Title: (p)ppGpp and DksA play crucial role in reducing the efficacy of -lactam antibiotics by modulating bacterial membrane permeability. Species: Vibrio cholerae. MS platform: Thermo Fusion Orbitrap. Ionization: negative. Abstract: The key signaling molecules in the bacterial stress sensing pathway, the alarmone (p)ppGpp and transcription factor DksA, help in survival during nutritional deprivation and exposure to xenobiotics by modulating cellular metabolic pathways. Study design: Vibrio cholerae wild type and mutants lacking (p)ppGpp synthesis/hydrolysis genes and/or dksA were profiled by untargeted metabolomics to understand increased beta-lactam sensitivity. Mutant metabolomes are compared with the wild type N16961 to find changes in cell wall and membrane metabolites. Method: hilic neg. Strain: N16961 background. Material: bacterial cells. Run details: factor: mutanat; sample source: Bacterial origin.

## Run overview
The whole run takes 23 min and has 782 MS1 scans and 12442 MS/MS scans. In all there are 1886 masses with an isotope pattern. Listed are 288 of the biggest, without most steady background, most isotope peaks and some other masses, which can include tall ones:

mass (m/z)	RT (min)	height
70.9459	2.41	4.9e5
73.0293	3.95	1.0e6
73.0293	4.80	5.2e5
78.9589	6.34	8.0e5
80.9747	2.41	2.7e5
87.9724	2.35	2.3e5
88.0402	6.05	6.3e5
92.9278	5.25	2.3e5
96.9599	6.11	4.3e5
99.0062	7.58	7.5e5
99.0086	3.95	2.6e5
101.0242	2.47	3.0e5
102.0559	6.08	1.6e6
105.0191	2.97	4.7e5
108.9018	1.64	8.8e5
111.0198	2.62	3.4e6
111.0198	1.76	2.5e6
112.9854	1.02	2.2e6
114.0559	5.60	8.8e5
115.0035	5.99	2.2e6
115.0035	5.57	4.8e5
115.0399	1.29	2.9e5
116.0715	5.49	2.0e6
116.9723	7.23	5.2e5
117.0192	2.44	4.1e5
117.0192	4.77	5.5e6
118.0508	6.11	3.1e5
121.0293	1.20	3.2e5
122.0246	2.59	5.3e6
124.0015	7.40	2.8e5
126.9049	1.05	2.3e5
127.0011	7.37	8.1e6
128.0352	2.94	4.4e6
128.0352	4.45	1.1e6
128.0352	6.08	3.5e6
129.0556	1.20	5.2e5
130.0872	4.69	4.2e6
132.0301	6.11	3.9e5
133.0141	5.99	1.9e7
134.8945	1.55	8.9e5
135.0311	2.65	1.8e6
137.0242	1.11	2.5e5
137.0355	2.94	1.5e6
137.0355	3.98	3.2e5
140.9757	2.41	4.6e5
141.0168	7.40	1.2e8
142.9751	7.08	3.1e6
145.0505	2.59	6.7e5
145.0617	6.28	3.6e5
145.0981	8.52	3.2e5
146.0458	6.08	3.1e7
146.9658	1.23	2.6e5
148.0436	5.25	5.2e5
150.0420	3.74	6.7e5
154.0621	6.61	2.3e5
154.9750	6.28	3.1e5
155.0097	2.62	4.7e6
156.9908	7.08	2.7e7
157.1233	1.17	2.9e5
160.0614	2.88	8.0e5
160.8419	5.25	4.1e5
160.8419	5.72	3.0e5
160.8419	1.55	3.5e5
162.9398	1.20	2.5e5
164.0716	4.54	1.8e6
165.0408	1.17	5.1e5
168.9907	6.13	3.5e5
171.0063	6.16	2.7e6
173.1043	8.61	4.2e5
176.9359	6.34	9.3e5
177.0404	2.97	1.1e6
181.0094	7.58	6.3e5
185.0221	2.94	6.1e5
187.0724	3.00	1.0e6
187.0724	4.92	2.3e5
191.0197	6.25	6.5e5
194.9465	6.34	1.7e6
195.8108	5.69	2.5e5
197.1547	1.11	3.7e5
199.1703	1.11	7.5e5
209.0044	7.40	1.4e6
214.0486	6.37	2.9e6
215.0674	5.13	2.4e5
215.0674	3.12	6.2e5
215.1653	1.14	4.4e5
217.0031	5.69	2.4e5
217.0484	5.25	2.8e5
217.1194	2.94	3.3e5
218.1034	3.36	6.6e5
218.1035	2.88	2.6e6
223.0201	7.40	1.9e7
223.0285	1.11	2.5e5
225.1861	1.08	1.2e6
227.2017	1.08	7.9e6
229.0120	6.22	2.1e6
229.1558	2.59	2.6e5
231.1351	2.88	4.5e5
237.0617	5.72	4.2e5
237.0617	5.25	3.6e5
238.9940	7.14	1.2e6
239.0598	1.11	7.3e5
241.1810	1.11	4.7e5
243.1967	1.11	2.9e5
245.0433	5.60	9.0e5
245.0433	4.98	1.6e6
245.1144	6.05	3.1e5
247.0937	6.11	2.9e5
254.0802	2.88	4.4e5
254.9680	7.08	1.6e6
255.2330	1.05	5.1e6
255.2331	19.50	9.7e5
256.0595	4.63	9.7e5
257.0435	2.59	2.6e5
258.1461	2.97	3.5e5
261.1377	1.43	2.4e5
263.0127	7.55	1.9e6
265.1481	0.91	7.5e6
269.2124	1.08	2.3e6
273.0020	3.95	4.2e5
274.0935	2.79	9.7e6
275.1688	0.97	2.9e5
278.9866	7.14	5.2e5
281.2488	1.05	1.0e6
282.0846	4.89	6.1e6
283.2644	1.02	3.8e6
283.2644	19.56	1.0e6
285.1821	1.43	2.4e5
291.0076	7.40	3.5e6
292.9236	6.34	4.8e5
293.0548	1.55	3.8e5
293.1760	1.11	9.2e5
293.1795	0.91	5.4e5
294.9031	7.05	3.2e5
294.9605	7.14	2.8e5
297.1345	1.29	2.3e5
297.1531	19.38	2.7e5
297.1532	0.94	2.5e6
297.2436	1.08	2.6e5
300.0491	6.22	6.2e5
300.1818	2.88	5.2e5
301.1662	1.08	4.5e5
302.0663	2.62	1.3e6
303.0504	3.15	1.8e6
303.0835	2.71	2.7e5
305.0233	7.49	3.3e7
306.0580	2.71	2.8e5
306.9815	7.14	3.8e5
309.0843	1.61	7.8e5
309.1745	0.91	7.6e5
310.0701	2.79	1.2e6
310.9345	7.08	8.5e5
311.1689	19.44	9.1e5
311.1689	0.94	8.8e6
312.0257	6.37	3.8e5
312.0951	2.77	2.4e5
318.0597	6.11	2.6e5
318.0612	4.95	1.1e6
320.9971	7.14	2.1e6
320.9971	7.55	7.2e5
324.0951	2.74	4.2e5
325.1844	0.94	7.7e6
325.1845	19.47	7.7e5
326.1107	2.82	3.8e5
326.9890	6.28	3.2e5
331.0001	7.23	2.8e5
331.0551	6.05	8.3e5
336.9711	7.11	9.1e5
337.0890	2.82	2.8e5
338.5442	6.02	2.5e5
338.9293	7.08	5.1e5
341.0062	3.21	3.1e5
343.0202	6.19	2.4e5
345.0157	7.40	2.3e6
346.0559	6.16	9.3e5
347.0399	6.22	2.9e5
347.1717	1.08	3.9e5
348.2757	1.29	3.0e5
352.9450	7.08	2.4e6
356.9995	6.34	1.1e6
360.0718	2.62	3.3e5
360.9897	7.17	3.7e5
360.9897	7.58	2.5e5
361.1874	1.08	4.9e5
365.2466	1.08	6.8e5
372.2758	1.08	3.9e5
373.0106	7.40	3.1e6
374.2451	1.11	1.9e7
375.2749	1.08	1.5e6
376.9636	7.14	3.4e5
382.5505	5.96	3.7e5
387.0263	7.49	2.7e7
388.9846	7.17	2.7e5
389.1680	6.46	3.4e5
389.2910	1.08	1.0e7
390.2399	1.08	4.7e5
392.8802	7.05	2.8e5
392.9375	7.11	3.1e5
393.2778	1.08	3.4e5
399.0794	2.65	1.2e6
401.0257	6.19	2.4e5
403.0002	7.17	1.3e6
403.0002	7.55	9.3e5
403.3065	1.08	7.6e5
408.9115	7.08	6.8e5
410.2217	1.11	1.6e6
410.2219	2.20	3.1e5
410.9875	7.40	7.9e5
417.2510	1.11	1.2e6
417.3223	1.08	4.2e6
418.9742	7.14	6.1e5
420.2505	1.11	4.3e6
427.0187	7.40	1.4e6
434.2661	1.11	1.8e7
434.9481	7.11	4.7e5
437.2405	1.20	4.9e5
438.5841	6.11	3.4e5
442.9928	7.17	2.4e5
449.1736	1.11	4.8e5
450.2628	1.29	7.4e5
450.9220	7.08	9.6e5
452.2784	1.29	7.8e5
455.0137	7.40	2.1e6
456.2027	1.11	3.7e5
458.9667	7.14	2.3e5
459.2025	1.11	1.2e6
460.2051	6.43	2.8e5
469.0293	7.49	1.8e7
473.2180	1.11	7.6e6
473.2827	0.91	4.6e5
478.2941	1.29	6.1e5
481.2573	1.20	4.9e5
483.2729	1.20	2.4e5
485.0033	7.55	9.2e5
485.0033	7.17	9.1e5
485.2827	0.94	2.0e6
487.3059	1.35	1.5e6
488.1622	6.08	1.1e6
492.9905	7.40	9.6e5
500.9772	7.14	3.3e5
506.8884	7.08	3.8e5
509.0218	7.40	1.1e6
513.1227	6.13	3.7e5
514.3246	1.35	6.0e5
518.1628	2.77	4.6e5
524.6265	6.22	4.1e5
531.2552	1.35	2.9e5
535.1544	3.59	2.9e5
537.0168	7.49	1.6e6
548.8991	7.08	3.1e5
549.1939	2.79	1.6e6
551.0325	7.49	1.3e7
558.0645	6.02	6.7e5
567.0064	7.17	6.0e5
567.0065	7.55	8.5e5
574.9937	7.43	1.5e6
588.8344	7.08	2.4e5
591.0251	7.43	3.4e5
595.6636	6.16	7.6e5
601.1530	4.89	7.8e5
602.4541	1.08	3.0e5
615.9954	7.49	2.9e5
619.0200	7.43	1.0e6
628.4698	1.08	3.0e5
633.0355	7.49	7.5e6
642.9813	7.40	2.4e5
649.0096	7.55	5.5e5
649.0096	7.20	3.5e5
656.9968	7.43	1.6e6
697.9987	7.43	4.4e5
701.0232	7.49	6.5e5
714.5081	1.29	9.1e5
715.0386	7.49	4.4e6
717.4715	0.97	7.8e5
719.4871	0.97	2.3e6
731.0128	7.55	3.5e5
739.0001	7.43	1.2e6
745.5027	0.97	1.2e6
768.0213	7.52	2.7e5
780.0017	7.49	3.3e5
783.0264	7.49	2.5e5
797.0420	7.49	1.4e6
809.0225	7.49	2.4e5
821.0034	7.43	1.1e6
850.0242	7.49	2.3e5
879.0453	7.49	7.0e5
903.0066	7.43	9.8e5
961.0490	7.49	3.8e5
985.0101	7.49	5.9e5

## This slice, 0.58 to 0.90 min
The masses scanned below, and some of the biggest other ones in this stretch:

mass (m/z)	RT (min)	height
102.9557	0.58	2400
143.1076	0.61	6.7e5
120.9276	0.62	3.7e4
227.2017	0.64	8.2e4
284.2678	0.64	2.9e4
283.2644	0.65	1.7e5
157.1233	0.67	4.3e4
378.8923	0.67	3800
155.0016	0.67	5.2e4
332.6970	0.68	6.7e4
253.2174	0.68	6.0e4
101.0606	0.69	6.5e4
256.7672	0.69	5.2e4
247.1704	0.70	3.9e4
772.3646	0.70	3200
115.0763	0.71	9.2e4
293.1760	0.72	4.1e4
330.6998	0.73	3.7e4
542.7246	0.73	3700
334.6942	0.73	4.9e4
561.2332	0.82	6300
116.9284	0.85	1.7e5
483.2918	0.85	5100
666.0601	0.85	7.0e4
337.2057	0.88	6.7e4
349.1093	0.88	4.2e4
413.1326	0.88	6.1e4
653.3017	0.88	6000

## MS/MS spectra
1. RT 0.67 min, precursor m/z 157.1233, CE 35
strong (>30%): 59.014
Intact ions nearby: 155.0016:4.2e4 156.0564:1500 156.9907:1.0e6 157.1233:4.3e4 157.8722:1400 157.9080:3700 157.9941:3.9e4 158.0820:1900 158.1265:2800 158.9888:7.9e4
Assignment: Tentative composition C9H17O2-. Possibly formed in the source. The spectrum may be mixed.
Fragment ions: 59.014 C2H3O2- loss of C7H14

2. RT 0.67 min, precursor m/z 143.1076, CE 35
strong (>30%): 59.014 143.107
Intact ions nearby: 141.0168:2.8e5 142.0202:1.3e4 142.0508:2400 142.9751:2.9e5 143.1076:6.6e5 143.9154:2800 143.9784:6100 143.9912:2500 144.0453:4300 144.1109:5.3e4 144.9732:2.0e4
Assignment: Ion C8H15O2-, likely [M-H]- of C8H16O2; structure open. This scan alone may not settle the call.
Structure candidates for C8H16O2 [M-H]-, most likely first: 0.22 Hexyl acetate, CCCCCCOC(C)=O; 0.78 other
Fragment ions: 59.014 C2H3O2- loss of C6H12; 143.107 C8H15O2- precursor

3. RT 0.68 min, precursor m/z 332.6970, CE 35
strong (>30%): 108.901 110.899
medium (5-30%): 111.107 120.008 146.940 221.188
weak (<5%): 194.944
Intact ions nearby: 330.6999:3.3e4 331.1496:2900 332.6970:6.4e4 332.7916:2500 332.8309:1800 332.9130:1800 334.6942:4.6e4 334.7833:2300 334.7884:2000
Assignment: Likely inorganic or metal-containing ion.

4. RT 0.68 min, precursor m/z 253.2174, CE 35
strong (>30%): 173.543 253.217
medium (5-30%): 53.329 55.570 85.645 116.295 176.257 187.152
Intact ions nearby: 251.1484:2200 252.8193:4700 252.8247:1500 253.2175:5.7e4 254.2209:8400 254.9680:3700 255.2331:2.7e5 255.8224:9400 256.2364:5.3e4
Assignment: Tentative composition C16H29O2-. This scan alone may not settle the call. Some main peaks are unassigned, so the spectrum may be mixed.

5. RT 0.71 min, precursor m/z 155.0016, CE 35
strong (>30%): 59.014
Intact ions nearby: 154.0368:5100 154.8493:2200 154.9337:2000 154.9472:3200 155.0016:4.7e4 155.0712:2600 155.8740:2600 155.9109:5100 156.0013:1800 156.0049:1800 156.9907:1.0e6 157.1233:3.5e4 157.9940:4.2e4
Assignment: Tentative composition C3H7O5S-. The call may need more than this one scan.
Structure candidates for C3H8O5S [M-H]-, most likely first: 0.45 LLQ, O=S(=O)(O)CC(O)CO; 0.03 2,2-dihydroxypropane-1-sulfonic acid, CC(O)(O)CS(=O)(=O)O; 0.52 other
Fragment ions: 59.014 C2H3O2- loss of CH4O3S

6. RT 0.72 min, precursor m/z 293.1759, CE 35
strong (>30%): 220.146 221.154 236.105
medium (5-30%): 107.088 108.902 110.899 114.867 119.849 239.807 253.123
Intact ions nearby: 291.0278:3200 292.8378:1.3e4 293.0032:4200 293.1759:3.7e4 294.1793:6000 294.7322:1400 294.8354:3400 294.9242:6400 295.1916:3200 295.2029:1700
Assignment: Composition C17H25O4-; not identified further. This scan alone may not settle the call.
Fragment ions: 220.146 C14H20O2-•; 221.154 C14H21O2- loss of C3H4O2; 236.105 C13H16O4-•

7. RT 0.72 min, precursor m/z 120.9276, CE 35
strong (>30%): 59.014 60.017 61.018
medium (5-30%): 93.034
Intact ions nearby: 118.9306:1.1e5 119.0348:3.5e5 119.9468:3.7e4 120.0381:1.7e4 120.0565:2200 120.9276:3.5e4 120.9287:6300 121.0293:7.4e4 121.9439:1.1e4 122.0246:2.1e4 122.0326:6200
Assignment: Formula: undetermined. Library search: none. The spectrum may be mixed.

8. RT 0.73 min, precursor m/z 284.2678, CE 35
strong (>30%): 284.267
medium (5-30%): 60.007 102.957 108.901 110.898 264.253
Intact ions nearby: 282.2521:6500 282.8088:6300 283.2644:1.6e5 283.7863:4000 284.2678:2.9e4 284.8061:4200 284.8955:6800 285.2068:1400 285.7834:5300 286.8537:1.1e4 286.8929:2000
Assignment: Tentative composition C18H35O2-. What was isolated is the M+1 isotope of that ion.

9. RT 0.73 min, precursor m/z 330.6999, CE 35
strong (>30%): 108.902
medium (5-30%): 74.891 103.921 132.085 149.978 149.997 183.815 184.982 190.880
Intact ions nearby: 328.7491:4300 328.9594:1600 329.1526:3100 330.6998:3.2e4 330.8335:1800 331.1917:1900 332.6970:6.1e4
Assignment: Likely inorganic or metal-containing ion. This scan alone may not settle the call.

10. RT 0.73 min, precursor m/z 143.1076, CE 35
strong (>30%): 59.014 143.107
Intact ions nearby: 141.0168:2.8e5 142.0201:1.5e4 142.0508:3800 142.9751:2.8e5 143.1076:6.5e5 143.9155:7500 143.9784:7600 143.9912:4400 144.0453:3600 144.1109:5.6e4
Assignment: Ion C8H15O2-, likely [M-H]- of C8H16O2; structure open.
Structure candidates for C8H16O2 [M-H]-, most likely first: 0.25 Hexyl acetate, CCCCCCOC(C)=O; 0.75 other
Fragment ions: 59.014 C2H3O2- loss of C6H12; 143.107 C8H15O2- precursor

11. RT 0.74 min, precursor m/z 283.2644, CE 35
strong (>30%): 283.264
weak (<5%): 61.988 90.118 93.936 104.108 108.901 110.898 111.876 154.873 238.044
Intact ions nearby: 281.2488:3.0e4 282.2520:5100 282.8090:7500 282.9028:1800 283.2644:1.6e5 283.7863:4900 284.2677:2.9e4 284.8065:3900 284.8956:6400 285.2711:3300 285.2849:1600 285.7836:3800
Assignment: Tentative composition C18H35O2-.

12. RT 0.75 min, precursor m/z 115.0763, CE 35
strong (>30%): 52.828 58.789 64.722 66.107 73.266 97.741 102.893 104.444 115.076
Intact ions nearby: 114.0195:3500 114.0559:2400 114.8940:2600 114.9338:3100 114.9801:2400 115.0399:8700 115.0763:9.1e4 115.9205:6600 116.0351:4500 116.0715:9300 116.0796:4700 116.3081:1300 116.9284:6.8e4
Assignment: Tentative composition C6H11O2-. This scan alone may not settle the call. Some main peaks are unassigned, so the spectrum may be mixed.

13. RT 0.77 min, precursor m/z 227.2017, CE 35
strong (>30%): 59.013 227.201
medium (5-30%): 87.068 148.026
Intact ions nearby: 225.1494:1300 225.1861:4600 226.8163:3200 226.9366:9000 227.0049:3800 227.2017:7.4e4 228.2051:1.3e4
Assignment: Ion C14H27O2-, likely [M-H]- of C14H28O2; structure open.
Structure candidates for C14H28O2 [M-H]-, most likely first: 0.25 Dodecyl acetate, CCCCCCCCCCCCOC(C)=O; 0.04 dodecan-6-yl acetate, CCCCCCC(CCCCC)OC(C)=O; 0.03 10-methylundecyl acetate, CC(=O)OCCCCCCCCCC(C)C; 0.68 other
Fragment ions: 59.013 C2H3O2- loss of C12H24; 227.201 C14H27O2- precursor

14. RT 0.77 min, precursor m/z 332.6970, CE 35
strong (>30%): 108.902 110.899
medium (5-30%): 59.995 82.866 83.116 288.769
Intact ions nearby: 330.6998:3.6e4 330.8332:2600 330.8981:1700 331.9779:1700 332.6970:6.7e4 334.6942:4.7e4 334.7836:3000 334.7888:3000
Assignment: Likely inorganic or metal-containing ion. This scan alone may not settle the call.

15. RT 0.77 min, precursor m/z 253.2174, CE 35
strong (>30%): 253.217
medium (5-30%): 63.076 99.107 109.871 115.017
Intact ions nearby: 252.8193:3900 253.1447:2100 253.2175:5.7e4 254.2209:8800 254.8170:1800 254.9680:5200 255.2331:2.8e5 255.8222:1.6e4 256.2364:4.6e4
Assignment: Tentative composition C16H29O2-.

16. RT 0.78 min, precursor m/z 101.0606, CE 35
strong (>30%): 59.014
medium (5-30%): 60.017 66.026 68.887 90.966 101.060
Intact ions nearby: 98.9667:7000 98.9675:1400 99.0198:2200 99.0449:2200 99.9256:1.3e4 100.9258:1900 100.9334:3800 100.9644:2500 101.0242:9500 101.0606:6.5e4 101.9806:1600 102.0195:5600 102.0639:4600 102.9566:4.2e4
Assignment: Ion C5H9O2-, likely [M-H]- of C5H10O2; structure open. This scan alone may not settle the call.
Structure candidates for C5H10O2 [M-H]-, most likely first: 0.14 Propyl acetate, CCCOC(C)=O; 0.05 Isopropyl acetate, CC(=O)OC(C)C; 0.03 Methyl butyrate, CCCC(=O)OC; 0.78 other
Fragment ions: 59.014 C2H3O2- loss of C3H6; 101.060 C5H9O2- precursor

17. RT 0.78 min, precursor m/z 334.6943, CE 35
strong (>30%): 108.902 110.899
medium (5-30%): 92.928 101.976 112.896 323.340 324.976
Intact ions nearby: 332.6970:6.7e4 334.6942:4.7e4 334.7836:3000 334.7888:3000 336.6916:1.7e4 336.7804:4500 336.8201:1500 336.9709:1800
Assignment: Likely inorganic or metal-containing ion.

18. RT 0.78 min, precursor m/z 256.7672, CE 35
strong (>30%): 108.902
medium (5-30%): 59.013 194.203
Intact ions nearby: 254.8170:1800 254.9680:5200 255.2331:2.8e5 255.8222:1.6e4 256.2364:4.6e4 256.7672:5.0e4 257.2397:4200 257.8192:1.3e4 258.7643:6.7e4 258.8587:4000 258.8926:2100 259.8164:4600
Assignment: Likely inorganic or metal-containing ion. This scan alone may not settle the call. The spectrum may be mixed.

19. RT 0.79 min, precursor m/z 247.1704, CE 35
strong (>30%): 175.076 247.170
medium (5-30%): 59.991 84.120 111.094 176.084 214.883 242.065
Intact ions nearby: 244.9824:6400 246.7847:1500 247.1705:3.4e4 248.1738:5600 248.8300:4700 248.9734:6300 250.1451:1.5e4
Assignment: Tentative composition C16H23O2-.
Structure candidates for C16H24O2 [M-H]-, most likely first: 0.07 2,5-bis(2-methylbutan-2-yl)cyclohexa-2,5-diene-1,4-dione, CCC(C)(C)C1=CC(=O)C(C(C)(C)CC)=CC1=O; 0.05 Cc1cc(C(C)(C)CC(C)(C)C)cc(C=O)c1O; 0.03 COCc1cc(O)cc(C2(C)CCCC2(C)C)c1 (in silico); 0.85 other
Fragment ions: 175.076 C11H11O2- loss of C5H12; 176.084 C11H12O2-•; 247.170 C16H23O2- precursor

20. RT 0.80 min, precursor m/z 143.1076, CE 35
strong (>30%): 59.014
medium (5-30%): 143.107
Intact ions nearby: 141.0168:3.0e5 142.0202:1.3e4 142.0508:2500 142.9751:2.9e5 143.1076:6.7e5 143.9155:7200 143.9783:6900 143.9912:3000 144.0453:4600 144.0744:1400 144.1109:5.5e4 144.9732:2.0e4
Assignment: Ion C8H15O2-, likely [M-H]- of C8H16O2; structure open.
Structure candidates for C8H16O2 [M-H]-, most likely first: 0.25 Hexyl acetate, CCCCCCOC(C)=O; 0.75 other
Fragment ions: 59.014 C2H3O2- loss of C6H12; 143.107 C8H15O2- precursor

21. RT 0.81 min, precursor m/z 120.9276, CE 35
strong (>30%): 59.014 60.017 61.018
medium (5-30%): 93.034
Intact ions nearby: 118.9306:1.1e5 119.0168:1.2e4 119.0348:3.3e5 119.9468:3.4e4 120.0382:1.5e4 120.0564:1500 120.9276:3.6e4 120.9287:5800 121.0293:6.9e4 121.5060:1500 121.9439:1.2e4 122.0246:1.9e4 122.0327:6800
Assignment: Formula: undetermined. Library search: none. The spectrum may be mixed.

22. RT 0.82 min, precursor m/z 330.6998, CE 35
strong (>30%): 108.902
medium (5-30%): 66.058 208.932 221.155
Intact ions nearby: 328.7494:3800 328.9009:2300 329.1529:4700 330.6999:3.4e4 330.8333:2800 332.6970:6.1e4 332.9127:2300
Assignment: Likely inorganic or metal-containing ion.

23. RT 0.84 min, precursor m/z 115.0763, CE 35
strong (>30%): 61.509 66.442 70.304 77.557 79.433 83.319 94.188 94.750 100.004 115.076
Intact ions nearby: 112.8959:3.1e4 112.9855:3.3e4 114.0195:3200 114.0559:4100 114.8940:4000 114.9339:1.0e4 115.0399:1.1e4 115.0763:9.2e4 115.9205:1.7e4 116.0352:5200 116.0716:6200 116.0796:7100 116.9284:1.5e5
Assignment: Tentative composition C6H11O2-. This scan alone may not settle the call. Some main peaks are unassigned, so the spectrum may be mixed.

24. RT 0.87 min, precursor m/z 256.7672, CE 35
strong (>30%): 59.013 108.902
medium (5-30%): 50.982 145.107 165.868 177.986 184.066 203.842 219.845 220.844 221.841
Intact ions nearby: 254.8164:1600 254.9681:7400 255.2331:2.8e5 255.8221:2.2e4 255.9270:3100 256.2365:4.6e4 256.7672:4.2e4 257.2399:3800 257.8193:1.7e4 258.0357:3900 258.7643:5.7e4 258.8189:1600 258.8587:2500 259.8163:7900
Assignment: Likely inorganic or metal-containing ion. The spectrum may be mixed.

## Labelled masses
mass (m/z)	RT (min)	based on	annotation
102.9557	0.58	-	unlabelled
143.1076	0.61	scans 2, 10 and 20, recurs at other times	probably C8H16O2 [M-H]- (perhaps background, or a peak's tail)
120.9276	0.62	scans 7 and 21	unlabelled
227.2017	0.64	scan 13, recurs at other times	probably C14H28O2 [M-H]- (perhaps background, or a peak's tail)
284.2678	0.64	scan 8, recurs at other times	perhaps an isotope peak of C18H35O2- (perhaps background, or a peak's tail)
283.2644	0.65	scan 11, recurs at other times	tentatively C18H35O2- (perhaps background, or a peak's tail)
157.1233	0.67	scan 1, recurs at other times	tentatively C9H17O2- (the spectrum may be mixed) (perhaps background, or a peak's tail)
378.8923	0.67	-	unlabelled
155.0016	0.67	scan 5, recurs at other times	tentatively C3H7O5S- (perhaps background, or a peak's tail)
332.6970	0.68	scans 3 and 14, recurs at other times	probably an inorganic or metal-containing ion (perhaps background, or a peak's tail)
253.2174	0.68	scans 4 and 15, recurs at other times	tentatively C16H29O2- (the spectrum may be mixed) (perhaps background, or a peak's tail)
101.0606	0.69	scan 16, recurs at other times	probably C5H10O2 [M-H]- (perhaps background, or a peak's tail)
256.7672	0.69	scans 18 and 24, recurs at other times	probably an inorganic or metal-containing ion (perhaps background, or a peak's tail)
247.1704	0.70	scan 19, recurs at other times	tentatively C16H23O2- (perhaps background, or a peak's tail)
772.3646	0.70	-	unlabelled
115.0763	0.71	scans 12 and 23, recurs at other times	tentatively C6H11O2- (the spectrum may be mixed) (perhaps background, or a peak's tail)
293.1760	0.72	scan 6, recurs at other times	probably C17H25O4- (perhaps background, or a peak's tail)
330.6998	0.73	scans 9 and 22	probably an inorganic or metal-containing ion
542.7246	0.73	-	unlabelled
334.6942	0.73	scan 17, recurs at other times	probably an inorganic or metal-containing ion (perhaps background, or a peak's tail)
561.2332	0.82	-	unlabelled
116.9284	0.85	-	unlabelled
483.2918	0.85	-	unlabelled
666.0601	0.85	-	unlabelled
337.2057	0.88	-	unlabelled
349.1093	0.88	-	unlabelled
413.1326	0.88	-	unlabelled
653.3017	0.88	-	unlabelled